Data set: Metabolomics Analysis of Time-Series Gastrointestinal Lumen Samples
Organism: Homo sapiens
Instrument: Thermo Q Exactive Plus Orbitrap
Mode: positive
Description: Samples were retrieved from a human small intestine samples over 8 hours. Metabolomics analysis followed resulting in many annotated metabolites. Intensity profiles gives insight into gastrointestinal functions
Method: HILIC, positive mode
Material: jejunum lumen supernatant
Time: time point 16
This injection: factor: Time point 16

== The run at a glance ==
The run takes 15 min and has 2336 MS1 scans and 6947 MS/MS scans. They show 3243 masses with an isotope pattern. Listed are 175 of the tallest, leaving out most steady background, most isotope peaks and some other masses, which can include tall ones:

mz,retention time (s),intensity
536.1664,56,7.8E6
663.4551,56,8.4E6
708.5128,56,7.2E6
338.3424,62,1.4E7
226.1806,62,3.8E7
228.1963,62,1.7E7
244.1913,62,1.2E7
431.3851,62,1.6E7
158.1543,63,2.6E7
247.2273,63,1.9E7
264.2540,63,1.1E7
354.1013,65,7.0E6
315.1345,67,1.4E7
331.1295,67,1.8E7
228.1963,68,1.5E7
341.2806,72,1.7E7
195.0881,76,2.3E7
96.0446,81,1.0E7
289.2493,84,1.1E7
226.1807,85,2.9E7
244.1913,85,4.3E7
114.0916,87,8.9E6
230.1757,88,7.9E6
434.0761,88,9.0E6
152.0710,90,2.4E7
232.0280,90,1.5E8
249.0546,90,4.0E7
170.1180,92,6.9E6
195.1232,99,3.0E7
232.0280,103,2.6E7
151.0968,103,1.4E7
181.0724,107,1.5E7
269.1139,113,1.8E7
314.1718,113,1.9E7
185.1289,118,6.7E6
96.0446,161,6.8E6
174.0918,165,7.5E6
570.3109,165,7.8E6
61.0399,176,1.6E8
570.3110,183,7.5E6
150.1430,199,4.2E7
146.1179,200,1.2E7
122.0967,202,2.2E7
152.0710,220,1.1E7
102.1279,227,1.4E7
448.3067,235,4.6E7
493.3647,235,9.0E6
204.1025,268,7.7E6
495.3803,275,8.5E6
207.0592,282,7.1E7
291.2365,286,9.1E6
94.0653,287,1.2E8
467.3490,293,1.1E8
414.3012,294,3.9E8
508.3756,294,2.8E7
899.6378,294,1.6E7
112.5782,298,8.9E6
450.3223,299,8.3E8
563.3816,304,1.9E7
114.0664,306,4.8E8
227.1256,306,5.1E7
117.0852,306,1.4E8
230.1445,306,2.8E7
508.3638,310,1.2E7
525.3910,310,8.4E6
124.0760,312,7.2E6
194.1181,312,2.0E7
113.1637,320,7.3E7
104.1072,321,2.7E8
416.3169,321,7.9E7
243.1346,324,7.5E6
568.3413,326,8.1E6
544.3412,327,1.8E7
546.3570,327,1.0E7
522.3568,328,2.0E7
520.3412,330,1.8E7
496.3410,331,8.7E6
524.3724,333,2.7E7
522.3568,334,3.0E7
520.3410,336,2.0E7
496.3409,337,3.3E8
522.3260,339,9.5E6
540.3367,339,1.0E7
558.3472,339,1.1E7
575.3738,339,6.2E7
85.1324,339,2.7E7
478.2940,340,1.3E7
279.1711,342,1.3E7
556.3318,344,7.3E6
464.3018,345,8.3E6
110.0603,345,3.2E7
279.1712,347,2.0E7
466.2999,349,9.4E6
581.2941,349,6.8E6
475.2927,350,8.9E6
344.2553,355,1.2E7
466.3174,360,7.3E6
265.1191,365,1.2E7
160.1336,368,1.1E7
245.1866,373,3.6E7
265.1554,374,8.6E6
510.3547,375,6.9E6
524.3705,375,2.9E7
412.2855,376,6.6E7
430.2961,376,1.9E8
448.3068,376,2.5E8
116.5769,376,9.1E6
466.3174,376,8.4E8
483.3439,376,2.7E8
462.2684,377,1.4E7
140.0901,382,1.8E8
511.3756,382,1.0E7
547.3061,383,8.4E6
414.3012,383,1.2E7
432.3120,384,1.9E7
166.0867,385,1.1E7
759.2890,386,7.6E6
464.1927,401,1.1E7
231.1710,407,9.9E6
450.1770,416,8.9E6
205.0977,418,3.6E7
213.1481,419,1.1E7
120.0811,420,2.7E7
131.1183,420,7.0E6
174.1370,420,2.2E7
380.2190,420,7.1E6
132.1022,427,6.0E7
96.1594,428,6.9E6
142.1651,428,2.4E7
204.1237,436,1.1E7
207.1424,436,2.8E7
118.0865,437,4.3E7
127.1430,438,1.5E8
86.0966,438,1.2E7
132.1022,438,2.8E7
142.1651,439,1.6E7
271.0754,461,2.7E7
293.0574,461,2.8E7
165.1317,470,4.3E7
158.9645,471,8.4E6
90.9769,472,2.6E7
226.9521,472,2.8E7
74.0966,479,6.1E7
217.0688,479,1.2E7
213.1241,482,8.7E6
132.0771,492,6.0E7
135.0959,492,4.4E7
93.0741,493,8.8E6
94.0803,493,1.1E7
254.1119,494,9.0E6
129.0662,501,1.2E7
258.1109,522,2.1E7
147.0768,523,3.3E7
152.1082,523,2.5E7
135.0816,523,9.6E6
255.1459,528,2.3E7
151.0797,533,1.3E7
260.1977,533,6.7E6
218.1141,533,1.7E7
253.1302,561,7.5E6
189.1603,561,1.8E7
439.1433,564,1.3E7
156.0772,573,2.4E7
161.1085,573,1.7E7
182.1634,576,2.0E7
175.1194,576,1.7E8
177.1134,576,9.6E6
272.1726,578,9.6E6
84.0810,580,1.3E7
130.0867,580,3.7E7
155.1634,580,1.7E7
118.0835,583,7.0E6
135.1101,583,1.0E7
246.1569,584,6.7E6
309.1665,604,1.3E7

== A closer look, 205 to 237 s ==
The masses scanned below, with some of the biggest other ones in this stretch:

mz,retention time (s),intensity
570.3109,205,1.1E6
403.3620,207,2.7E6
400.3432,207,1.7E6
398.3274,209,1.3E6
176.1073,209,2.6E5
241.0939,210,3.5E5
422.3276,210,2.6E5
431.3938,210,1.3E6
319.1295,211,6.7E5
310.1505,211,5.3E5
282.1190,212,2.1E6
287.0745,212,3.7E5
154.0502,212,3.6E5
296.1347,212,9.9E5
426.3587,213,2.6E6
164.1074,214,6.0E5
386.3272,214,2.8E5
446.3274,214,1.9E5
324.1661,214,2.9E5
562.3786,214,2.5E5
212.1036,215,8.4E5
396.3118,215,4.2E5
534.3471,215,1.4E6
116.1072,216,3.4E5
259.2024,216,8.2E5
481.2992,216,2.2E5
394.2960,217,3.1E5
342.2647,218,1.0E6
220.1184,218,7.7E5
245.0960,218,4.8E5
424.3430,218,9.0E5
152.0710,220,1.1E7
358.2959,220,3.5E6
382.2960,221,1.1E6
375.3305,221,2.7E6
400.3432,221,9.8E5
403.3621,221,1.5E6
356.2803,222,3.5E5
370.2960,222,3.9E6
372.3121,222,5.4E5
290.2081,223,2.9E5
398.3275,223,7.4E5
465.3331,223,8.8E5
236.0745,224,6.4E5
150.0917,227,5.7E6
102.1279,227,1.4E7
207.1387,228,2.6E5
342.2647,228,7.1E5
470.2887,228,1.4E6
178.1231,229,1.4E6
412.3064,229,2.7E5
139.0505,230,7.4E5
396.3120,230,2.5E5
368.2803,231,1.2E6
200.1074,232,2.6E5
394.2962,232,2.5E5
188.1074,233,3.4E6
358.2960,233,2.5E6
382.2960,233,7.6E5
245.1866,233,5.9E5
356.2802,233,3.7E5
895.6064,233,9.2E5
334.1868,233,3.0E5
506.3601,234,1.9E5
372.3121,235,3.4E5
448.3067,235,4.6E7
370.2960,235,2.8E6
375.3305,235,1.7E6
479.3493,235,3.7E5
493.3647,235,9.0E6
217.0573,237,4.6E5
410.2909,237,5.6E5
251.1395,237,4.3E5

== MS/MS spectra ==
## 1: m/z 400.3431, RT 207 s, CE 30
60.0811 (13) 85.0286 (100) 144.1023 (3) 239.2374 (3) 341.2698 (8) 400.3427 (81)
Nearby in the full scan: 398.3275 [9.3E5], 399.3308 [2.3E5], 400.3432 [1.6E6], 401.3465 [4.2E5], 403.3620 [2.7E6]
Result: Composition C23H46NO4+; not identified further. Class: Fatty Acyls.
Annotated peaks: m/z 400.3427 precursor | m/z 341.2698 C20H37O4+ loss of C3H9N | m/z 85.0286 C4H5O2+ | m/z 60.0811 C3H10N+

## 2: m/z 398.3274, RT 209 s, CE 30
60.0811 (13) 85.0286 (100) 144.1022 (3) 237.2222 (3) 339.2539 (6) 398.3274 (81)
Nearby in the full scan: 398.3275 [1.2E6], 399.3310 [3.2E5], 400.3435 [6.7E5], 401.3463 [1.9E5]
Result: Composition C23H44NO4+; not identified further. Class: Fatty Acyls.
Annotated peaks: m/z 398.3274 precursor | m/z 339.2539 C20H35O4+ loss of C3H9N | m/z 85.0286 C4H5O2+ | m/z 60.0811 C3H10N+

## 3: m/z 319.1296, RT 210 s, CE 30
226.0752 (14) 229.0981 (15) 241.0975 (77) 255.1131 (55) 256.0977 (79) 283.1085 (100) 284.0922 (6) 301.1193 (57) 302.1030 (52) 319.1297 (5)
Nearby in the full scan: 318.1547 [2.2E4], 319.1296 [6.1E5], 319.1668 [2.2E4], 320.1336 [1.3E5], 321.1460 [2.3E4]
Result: Likely formula C16H18N2O5 ([M+H]+, ion C16H19N2O5+).
Ranked candidates for C16H18N2O5 [M+H]+: C=CC1=C(C)C(=O)NC1(O)C=C1NC(=O)C(CCC(=O)O)=C1C, p=19% | C=CC1=C(C)C(=O)NC1=CC1(O)NC(=O)C(CCC(=O)O)=C1C, p=8% | C=CC1=C(C)C(O)(C=C2NC(=O)C(CCC(=O)O)=C2C)NC1=O, p=6% | something else, p=67%
Annotated peaks: m/z 319.1297 precursor | m/z 302.1030 C16H16NO5+ loss of NH3 | m/z 301.1193 C16H17N2O4+ loss of H2O | m/z 284.0922 C16H14NO4+ loss of H2O + NH3 | m/z 283.1085 C16H15N2O3+ loss of 2 H2O | m/z 256.0977 C15H14NO3+ loss of CH5NO2 | m/z 255.1131 C15H15N2O2+ loss of CH2O2 + H2O | m/z 241.0975 C14H13N2O2+ loss of C2H6O3 | m/z 229.0981 C13H13N2O2+ loss of C3H6O3 | m/z 226.0752 C13H10N2O2+•

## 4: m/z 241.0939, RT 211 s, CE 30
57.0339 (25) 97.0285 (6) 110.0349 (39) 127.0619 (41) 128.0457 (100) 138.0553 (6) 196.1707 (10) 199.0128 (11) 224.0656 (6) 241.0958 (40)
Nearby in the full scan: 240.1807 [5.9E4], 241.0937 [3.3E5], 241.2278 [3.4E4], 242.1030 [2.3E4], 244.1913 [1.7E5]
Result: Composition C9H13N4O4+; not identified further.
Annotated peaks: m/z 241.0958 precursor | m/z 138.0553 C7H8NO2+ | m/z 128.0457 C4H6N3O2+ | m/z 127.0619 C4H7N4O+ | m/z 110.0349 C4H4N3O+ | m/z 97.0285 C5H5O2+ | m/z 57.0339 C3H5O+

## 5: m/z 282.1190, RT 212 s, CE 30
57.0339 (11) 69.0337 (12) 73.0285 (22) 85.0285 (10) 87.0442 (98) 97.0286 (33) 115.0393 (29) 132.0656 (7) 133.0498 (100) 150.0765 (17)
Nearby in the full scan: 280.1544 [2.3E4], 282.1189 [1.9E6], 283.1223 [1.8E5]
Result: Composition C10H20NO8+; not identified further.
Annotated peaks: m/z 150.0765 C5H12NO4+ | m/z 133.0498 C5H9O4+ | m/z 115.0393 C5H7O3+ | m/z 97.0286 C5H5O2+ | m/z 87.0442 C4H7O2+ | m/z 85.0285 C4H5O2+ | m/z 73.0285 C3H5O2+ | m/z 69.0337 C4H5O+ | m/z 57.0339 C3H5O+

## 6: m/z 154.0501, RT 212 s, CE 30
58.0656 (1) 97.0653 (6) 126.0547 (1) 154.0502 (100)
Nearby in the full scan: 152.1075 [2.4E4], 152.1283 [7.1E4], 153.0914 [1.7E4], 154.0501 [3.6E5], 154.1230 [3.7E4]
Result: Tentative composition C7H8NO3+.

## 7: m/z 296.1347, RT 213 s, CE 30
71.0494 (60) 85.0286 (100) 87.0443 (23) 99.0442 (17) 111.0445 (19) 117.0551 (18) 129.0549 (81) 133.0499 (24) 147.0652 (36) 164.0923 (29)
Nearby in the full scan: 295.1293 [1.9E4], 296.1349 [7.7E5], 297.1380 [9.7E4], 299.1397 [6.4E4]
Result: Composition C11H22NO8+; not identified further.
Annotated peaks: m/z 164.0923 C6H14NO4+ | m/z 147.0652 C6H11O4+ | m/z 133.0499 C5H9O4+ | m/z 129.0549 C6H9O3+ | m/z 117.0551 C5H9O3+ | m/z 111.0445 C6H7O2+ | m/z 99.0442 C5H7O2+ | m/z 87.0443 C4H7O2+ | m/z 85.0286 C4H5O2+ | m/z 71.0494 C4H7O+

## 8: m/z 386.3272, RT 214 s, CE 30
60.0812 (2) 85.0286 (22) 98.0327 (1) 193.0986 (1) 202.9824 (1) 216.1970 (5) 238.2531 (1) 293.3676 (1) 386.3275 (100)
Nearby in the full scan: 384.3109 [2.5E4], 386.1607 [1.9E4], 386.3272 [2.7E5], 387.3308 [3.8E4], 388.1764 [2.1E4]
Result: Tentative composition C22H44NO4+. Class: Fatty Acyls.
Annotated peaks: m/z 386.3275 precursor | m/z 238.2531 C16H32N+ | m/z 216.1970 C12H26NO2+ | m/z 85.0286 C4H5O2+ | m/z 60.0812 C3H10N+

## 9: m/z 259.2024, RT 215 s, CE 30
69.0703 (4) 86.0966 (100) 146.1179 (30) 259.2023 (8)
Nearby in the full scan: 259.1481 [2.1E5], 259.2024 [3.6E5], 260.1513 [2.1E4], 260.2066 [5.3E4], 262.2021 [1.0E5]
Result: Likely formula C13H26N2O3 ([M+H]+, ion C13H27N2O3+). Class: Carboxylic acids and derivatives.
Annotated peaks: m/z 259.2023 precursor | m/z 146.1179 C7H16NO2+ | m/z 86.0966 C5H12N+

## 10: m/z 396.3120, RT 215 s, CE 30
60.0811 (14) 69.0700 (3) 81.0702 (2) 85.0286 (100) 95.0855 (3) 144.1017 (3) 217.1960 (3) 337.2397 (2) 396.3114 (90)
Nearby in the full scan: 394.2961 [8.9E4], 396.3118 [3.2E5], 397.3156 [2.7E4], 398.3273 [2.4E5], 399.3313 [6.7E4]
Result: Lipid: CAR 16:2 (C23H41NO4, [M+H]+). Double-bond position and branching are not determined.
Annotated peaks: m/z 396.3114 precursor | m/z 85.0286 C4H5O2+ | m/z 60.0811 C3H10N+

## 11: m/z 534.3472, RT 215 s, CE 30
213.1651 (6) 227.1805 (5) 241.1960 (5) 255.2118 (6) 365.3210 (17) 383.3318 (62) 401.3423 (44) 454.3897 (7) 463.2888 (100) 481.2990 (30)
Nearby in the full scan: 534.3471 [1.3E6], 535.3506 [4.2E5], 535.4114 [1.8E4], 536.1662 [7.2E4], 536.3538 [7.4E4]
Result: Likely formula C27H48O7S ([M+NH4]+, ion C27H52NO7S+). Class: Steroids and steroid derivatives.
Ranked candidates for C27H48O7S [M+NH4]+: CC(CCCC(C)C1CCC2C3C(O)CC4CC(O)CCC4(C)C3CC(O)C12C)COS(=O)(=O)O (in silico), p=13% | something else, p=87%
Annotated peaks: m/z 481.2990 C27H45O5S+ loss of 2 H2O + NH3 | m/z 463.2888 C27H43O4S+ | m/z 454.3897 C27H52NO4+ loss of SO3 | m/z 255.2118 C19H27+ | m/z 241.1960 C18H25+ | m/z 227.1805 C17H23+ | m/z 213.1651 C16H21+

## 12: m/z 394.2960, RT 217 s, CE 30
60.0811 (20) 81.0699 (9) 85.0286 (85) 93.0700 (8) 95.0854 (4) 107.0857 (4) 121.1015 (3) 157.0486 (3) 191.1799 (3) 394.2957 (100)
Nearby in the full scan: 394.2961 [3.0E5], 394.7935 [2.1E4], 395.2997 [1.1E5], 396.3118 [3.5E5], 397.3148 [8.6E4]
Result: Composition C23H40NO4+; not identified further. Class: Fatty Acyls.
Annotated peaks: m/z 394.2957 precursor | m/z 121.1015 C9H13+ | m/z 107.0857 C8H11+ | m/z 95.0854 C7H11+ | m/z 93.0700 C7H9+ | m/z 85.0286 C4H5O2+ | m/z 81.0699 C6H9+ | m/z 60.0811 C3H10N+

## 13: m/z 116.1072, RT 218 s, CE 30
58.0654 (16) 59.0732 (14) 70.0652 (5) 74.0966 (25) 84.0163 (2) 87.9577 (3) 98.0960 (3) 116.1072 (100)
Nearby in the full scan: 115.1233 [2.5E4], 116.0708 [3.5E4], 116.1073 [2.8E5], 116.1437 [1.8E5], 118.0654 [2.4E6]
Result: Composition C6H14NO+; not identified further.
Annotated peaks: m/z 116.1072 precursor | m/z 98.0960 C6H12N+ loss of H2O | m/z 74.0966 C4H12N+ loss of C2H2O | m/z 70.0652 C4H8N+ loss of C2H6O | m/z 58.0654 C3H8N+ loss of C3H6O

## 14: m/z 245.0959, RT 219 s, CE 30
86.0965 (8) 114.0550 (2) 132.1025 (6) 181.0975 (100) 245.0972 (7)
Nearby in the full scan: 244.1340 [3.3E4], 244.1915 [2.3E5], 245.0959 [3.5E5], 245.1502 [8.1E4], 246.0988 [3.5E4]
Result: Likely formula C10H16N2O3S ([M+H]+, ion C10H17N2O3S+). Class: Carboxylic acids and derivatives.
Ranked candidates for C10H16N2O3S [M+H]+: Cyclo(L-Pro-OMet), C[S+]([O-])CCC1NC(=O)C2CCCN2C1=O, p=50% | something else, p=50%
Annotated peaks: m/z 245.0972 precursor | m/z 181.0975 C9H13N2O2+ loss of CH4OS | m/z 132.1025 C6H14NO2+ | m/z 86.0965 C5H12N+

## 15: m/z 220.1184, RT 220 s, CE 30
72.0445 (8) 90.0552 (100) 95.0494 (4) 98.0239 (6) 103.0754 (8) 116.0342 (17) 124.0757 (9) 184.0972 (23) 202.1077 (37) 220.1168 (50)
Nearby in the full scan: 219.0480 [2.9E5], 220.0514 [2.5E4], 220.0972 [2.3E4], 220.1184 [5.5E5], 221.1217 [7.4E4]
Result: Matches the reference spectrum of pantothenic acid. Formula C9H17NO5, ion [M+H]+, structure CC(C)(CO)C(O)C(=O)NCCC(=O)O. Belongs to Organooxygen compounds.
Annotated peaks: m/z 220.1168 precursor | m/z 202.1077 C9H16NO4+ loss of H2O | m/z 184.0972 C9H14NO3+ loss of 2 H2O | m/z 124.0757 C7H10NO+ | m/z 116.0342 C4H6NO3+ | m/z 103.0754 C5H11O2+ | m/z 98.0239 C4H4NO2+ | m/z 95.0494 C6H7O+ | m/z 90.0552 C3H8NO2+ | m/z 72.0445 C3H6NO+

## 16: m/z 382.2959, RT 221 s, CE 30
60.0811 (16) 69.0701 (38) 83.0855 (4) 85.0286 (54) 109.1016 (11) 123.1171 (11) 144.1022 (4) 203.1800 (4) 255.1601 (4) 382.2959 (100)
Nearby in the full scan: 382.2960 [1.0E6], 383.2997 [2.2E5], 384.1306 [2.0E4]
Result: Lipid: CAR 15:2 (C22H39NO4, [M+H]+). The chain is known only by its carbons and double bonds.
Annotated peaks: m/z 382.2959 precursor | m/z 255.1601 C14H23O4+ | m/z 203.1800 C15H23+ | m/z 144.1022 C7H14NO2+ | m/z 123.1171 C9H15+ | m/z 109.1016 C8H13+ | m/z 85.0286 C4H5O2+ | m/z 83.0855 C6H11+ | m/z 69.0701 C5H9+ | m/z 60.0811 C3H10N+

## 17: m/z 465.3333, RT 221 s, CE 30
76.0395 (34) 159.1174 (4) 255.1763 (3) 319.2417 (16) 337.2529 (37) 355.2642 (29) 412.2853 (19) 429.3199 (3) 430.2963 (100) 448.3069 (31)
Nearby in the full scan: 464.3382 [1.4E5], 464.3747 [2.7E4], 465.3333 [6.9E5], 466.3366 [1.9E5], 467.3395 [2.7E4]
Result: Likely formula C26H41NO5 ([M+NH4]+, ion C26H45N2O5+). Class: Steroids and steroid derivatives.
Ranked candidates for C26H41NO5 [M+NH4]+: 7-oxo-glycolithocholate, CC(CCC(=O)NCC(=O)O)C1CCC2C3C(=O)CC4CC(O)CCC4(C)C3CCC12C, p=49% | CC(CCC(=O)NCC(=O)O)C1CCC2C3CCC4CC(O)CCC4(C)C3CC(=O)C12C (in silico), p=4% | something else, p=47%
Annotated peaks: m/z 448.3069 C26H42NO5+ loss of NH3 | m/z 430.2963 C26H40NO4+ loss of H2O + NH3 | m/z 412.2853 C26H38NO3+ loss of 2 H2O + NH3 | m/z 355.2642 C24H35O2+ | m/z 337.2529 C24H33O+ | m/z 76.0395 C2H6NO2+

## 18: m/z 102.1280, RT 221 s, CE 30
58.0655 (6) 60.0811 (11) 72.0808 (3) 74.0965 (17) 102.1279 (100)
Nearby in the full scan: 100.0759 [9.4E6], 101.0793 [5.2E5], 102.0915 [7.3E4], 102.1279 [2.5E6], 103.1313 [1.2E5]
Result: Composition C6H16N+; not identified further. Class: Organonitrogen compounds.
Annotated peaks: m/z 102.1279 precursor | m/z 74.0965 C4H12N+ loss of C2H4 | m/z 72.0808 C4H10N+ loss of C2H6 | m/z 60.0811 C3H10N+ loss of C3H6 | m/z 58.0655 C3H8N+ loss of C3H8

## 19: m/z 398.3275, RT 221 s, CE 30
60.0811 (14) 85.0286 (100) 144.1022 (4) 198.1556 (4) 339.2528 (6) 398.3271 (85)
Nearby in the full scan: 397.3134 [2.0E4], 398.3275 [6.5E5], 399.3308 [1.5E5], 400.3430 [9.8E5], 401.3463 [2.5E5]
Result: Lipid: CAR 16:1 (C23H43NO4, [M+H]+). Double-bond position and branching are not determined.
Annotated peaks: m/z 398.3271 precursor | m/z 85.0286 C4H5O2+ | m/z 60.0811 C3H10N+

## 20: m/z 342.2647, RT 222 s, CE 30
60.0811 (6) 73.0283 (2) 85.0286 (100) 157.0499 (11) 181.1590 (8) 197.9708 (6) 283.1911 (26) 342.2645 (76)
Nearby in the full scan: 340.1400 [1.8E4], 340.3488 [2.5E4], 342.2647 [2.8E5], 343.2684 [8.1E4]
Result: Lipid: CAR 12:1 (C19H35NO4, [M+H]+).
Annotated peaks: m/z 342.2645 precursor | m/z 283.1911 C16H27O4+ loss of C3H9N | m/z 181.1590 C12H21O+ | m/z 157.0499 C7H9O4+ | m/z 85.0286 C4H5O2+ | m/z 60.0811 C3H10N+

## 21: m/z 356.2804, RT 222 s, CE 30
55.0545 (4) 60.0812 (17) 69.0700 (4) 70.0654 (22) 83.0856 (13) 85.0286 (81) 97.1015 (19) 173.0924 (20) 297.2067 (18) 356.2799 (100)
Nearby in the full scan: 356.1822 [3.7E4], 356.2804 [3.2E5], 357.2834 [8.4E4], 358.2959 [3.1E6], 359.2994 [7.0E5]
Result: acylcarnitine; CAR 13:1; C20H37NO4; [M+H]+. The chain is known only by its carbons and double bonds.
Annotated peaks: m/z 356.2799 precursor | m/z 297.2067 C17H29O4+ loss of C3H9N | m/z 97.1015 C7H13+ | m/z 85.0286 C4H5O2+ | m/z 83.0856 C6H11+ | m/z 70.0654 C4H8N+ | m/z 69.0700 C5H9+ | m/z 60.0812 C3H10N+ | m/z 55.0545 C4H7+

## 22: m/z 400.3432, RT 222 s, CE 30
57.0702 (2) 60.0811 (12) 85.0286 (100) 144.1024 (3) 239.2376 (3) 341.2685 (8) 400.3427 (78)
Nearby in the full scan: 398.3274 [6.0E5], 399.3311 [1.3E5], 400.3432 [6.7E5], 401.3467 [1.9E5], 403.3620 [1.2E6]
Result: Composition C23H46NO4+; not identified further. Class: Fatty Acyls.
Annotated peaks: m/z 400.3427 precursor | m/z 341.2685 C20H37O4+ loss of C3H9N | m/z 85.0286 C4H5O2+ | m/z 60.0811 C3H10N+

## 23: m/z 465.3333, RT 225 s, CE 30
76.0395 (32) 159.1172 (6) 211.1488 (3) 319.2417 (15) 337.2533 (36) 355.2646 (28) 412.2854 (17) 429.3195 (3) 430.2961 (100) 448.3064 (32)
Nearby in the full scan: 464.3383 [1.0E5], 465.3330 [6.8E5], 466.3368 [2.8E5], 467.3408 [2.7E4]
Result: Likely formula C26H41NO5 ([M+NH4]+, ion C26H45N2O5+). Class: Steroids and steroid derivatives.
Ranked candidates for C26H41NO5 [M+NH4]+: 7-oxo-glycolithocholate, CC(CCC(=O)NCC(=O)O)C1CCC2C3C(=O)CC4CC(O)CCC4(C)C3CCC12C, p=49% | CC(CCC(=O)NCC(=O)O)C1CCC2C3CCC4CC(O)CCC4(C)C3CC(=O)C12C (in silico), p=4% | something else, p=47%
Annotated peaks: m/z 448.3064 C26H42NO5+ loss of NH3 | m/z 430.2961 C26H40NO4+ loss of H2O + NH3 | m/z 412.2854 C26H38NO3+ loss of 2 H2O + NH3 | m/z 355.2646 C24H35O2+ | m/z 337.2533 C24H33O+ | m/z 159.1172 C12H15+ | m/z 76.0395 C2H6NO2+

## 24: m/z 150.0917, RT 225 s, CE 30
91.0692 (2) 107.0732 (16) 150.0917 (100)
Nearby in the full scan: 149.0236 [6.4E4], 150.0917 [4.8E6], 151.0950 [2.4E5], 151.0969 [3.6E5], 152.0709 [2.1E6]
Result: Composition C9H12NO+; not identified further.
Annotated peaks: m/z 150.0917 precursor | m/z 107.0732 C7H9N+•

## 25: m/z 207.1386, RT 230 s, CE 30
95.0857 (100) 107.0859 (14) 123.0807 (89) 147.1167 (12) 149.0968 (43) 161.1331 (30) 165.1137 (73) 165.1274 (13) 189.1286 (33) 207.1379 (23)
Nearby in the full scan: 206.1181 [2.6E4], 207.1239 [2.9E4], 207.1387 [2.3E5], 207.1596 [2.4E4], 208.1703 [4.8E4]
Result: Composition C13H19O2+; not identified further.
Annotated peaks: m/z 207.1379 precursor | m/z 189.1286 C13H17O+ loss of H2O | m/z 165.1274 C11H17O+ loss of C2H2O | m/z 161.1331 C12H17+ loss of CH2O2 | m/z 149.0968 C10H13O+ loss of C3H6O | m/z 147.1167 C11H15+ loss of C2H4O2 | m/z 123.0807 C8H11O+ loss of C5H8O | m/z 107.0859 C8H11+ | m/z 95.0857 C7H11+

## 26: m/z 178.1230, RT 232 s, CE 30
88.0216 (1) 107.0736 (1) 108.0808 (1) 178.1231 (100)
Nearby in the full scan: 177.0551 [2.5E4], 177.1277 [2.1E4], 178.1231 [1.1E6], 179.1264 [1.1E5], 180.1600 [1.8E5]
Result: Likely formula C11H15NO ([M+H]+, ion C11H16NO+).
Annotated peaks: m/z 178.1231 precursor | m/z 108.0808 C7H10N+ loss of C4H6O | m/z 107.0736 C7H9N+•

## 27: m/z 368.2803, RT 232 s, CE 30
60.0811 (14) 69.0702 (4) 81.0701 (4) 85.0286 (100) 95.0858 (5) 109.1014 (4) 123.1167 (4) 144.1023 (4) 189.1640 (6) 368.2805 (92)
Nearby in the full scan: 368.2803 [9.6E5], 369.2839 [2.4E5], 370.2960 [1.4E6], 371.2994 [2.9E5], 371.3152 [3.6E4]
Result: Lipid: CAR 14:2 (C21H37NO4, [M+H]+).
Annotated peaks: m/z 368.2805 precursor | m/z 189.1640 C14H21+ | m/z 123.1167 C9H15+ | m/z 95.0858 C7H11+ | m/z 85.0286 C4H5O2+ | m/z 69.0702 C5H9+ | m/z 60.0811 C3H10N+

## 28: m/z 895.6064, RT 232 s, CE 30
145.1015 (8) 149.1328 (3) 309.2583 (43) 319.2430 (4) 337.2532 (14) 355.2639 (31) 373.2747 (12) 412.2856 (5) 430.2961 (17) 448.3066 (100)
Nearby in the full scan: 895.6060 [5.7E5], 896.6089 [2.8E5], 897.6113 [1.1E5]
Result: Tentative composition C52H83N2O10+. Class: Steroids and steroid derivatives.
Annotated peaks: m/z 448.3066 C26H42NO5+ | m/z 430.2961 C26H40NO4+ | m/z 412.2856 C26H38NO3+ | m/z 373.2747 C24H37O3+ | m/z 355.2639 C24H35O2+ | m/z 337.2532 C24H33O+ | m/z 309.2583 C23H33+ | m/z 145.1015 C11H13+

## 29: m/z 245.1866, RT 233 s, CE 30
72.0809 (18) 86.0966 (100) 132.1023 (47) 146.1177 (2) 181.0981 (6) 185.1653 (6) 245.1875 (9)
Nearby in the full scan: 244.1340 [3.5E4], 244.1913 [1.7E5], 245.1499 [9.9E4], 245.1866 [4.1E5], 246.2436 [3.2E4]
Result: Likely formula C12H24N2O3 ([M+H]+, ion C12H25N2O3+). Class: Carboxylic acids and derivatives.
Ranked candidates for C12H24N2O3 [M+H]+: Isoleucylisoleucine, CCC(C)C(N)C(=O)NC(C(=O)O)C(C)CC, p=6% | Leucylleucine, CC(C)CC(N)C(=O)NC(CC(C)C)C(=O)O, p=5% | H-Leu-Ile-OH, CCC(C)C(NC(=O)C(N)CC(C)C)C(=O)O, p=5% | H-Ile-Leu-OH, CCC(C)C(N)C(=O)NC(CC(C)C)C(=O)O, p=4% | something else, p=80%
Annotated peaks: m/z 245.1875 precursor | m/z 185.1653 C10H21N2O+ loss of C2H4O2 | m/z 132.1023 C6H14NO2+ | m/z 86.0966 C5H12N+ | m/z 72.0809 C4H10N+

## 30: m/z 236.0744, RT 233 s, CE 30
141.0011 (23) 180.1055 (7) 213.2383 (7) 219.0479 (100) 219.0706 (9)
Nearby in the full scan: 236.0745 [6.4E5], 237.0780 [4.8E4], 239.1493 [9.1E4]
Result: Likely Diphenylsulfone, O=S(=O)(c1ccccc1)c1ccccc1 or a close isomer (C12H10O2S, [M+NH4]+).
Ranked candidates for C12H10O2S [M+NH4]+: Diphenylsulfone, O=S(=O)(c1ccccc1)c1ccccc1, p=39% | something else, p=61%
Annotated peaks: m/z 219.0479 C12H11O2S+ loss of NH3 | m/z 141.0011 C6H5O2S+ loss of C6H9N

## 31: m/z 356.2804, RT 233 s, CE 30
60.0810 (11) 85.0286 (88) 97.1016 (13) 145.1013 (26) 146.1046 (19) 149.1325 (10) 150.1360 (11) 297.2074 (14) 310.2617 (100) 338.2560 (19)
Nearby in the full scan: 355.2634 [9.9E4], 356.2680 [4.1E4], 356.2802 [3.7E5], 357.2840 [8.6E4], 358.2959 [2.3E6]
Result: Lipid: CAR 13:1 (C20H37NO4, [M+H]+). The chain is known only by its carbons and double bonds.
Annotated peaks: m/z 297.2074 C17H29O4+ loss of C3H9N | m/z 149.1325 C11H17+ | m/z 145.1013 C11H13+ | m/z 97.1016 C7H13+ | m/z 85.0286 C4H5O2+ | m/z 60.0810 C3H10N+

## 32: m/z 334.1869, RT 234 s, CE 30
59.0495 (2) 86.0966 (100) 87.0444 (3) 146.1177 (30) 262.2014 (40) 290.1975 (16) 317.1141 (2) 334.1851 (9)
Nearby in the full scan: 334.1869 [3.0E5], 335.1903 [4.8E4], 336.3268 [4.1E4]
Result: Tentative composition C15H28NO7+.
Annotated peaks: m/z 334.1851 precursor | m/z 290.1975 C14H28NO5+ loss of CO2 | m/z 262.2014 C13H28NO4+ loss of C2O3 | m/z 146.1177 C7H16NO2+ | m/z 86.0966 C5H12N+

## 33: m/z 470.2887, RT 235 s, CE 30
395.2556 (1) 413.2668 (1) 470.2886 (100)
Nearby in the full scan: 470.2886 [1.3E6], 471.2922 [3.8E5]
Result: Likely formula C26H41NO5 ([M+Na]+, ion C26H41NNaO5+). Class: Steroids and steroid derivatives.
Ranked candidates for C26H41NO5 [M+Na]+: CC(CCC(=O)NCC(=O)O)C1CCC2C3CCC4CC(=O)CCC4(C)C3CC(O)C12C (in silico), p=12% | CC(CCC(=O)NCC(=O)O)C1CCC2C3C(O)CC4CC(=O)CCC4(C)C3CCC12C (in silico), p=3% | something else, p=85%
Annotated peaks: m/z 470.2886 precursor | m/z 413.2668 C24H38NaO4+ loss of C2H3NO | m/z 395.2556 C24H36NaO3+ loss of C2H5NO2

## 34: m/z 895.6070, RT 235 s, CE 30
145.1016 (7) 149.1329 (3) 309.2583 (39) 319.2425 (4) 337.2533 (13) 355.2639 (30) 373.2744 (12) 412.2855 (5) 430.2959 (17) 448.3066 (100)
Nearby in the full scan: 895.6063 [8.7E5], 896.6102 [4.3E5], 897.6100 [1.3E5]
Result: Elutes with scan 33, and the two masses fit one molecule, C26H41NO5, as [M+Na]+ there and [2M+H]+ here. That would make the ion C52H83N2O10+.
Annotated peaks: m/z 448.3066 C26H42NO5+ | m/z 430.2959 C26H40NO4+ | m/z 412.2855 C26H38NO3+ | m/z 373.2744 C24H37O3+ | m/z 355.2639 C24H35O2+ | m/z 337.2533 C24H33O+ | m/z 309.2583 C23H33+ | m/z 145.1016 C11H13+

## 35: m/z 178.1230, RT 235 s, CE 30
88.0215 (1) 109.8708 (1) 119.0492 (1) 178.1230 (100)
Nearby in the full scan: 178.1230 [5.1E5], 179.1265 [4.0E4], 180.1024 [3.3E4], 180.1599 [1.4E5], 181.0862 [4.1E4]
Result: Tentative composition C11H16NO+.

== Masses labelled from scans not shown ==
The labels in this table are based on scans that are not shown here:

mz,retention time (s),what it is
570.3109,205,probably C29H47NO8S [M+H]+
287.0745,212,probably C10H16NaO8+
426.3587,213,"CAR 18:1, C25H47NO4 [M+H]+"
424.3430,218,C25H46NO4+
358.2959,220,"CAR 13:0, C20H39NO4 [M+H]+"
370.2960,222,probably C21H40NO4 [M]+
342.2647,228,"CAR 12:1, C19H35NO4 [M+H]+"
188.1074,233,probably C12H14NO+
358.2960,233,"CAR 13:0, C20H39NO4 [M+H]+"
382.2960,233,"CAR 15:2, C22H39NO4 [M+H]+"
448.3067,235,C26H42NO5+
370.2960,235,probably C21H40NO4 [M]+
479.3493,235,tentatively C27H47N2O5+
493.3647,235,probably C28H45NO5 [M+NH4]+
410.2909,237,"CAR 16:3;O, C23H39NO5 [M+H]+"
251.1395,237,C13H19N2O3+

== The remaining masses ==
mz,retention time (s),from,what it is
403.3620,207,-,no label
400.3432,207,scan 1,C23H46NO4+
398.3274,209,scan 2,C23H44NO4+
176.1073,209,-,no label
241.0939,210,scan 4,C9H13N4O4+
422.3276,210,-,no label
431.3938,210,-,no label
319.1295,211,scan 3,probably C16H18N2O5 [M+H]+
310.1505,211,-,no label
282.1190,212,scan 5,C10H20NO8+
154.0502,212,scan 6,tentatively C7H8NO3+
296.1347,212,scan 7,C11H22NO8+
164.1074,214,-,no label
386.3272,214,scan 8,tentatively C22H44NO4+
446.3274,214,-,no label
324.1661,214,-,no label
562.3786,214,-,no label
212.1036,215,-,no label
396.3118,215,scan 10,"CAR 16:2, C23H41NO4 [M+H]+"
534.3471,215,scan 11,probably C27H48O7S [M+NH4]+
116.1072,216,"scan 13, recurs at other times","C6H14NO+ (perhaps background, or a peak's tail)"
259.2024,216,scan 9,probably C13H26N2O3 [M+H]+
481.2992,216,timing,probably [M+H-2H2O]+ of the molecule that gives 534.3471 (C27H48O7S)
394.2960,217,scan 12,C23H40NO4+
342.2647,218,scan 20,"CAR 12:1, C19H35NO4 [M+H]+"
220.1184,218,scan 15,"putatively pantothenic acid, C9H17NO5 [M+H]+"
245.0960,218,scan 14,probably C10H16N2O3S [M+H]+
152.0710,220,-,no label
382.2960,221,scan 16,"CAR 15:2, C22H39NO4 [M+H]+"
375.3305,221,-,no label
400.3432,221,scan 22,C23H46NO4+
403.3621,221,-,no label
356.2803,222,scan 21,"CAR 13:1, C20H37NO4 [M+H]+"
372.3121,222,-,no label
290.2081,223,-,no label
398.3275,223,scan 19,"CAR 16:1, C23H43NO4 [M+H]+"
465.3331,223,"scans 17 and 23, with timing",probably [M+NH4]+ of the molecule that gives 470.2887 (C26H41NO5)
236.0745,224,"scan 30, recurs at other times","likely Diphenylsulfone or an isomer, C12H10O2S [M+NH4]+, usually a lab contaminant (perhaps background, or a peak's tail)"
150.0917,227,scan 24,C9H12NO+
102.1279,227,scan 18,C6H16N+
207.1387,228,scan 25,C13H19O2+
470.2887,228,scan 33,probably C26H41NO5 [M+Na]+
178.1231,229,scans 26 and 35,probably C11H15NO [M+H]+
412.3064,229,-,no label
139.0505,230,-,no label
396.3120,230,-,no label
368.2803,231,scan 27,"CAR 14:2, C21H37NO4 [M+H]+"
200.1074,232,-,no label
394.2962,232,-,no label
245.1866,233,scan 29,probably C12H24N2O3 [M+H]+
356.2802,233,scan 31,"CAR 13:1, C20H37NO4 [M+H]+"
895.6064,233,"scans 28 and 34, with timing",probably [2M+H]+ of the molecule that gives 470.2887 (C26H41NO5)
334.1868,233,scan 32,tentatively C15H28NO7+
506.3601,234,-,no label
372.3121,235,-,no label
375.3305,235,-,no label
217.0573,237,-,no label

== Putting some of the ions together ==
- At 215 s, 2 masses probably come from one molecule, C27H48O7S: 534.3471 [M+NH4]+ and 481.2992 [M+H-2H2O]+.
- At 228 s, 3 masses probably come from one molecule, C26H41NO5: 470.2887 [M+Na]+, 465.3331 [M+NH4]+ and 895.6064 [2M+H]+.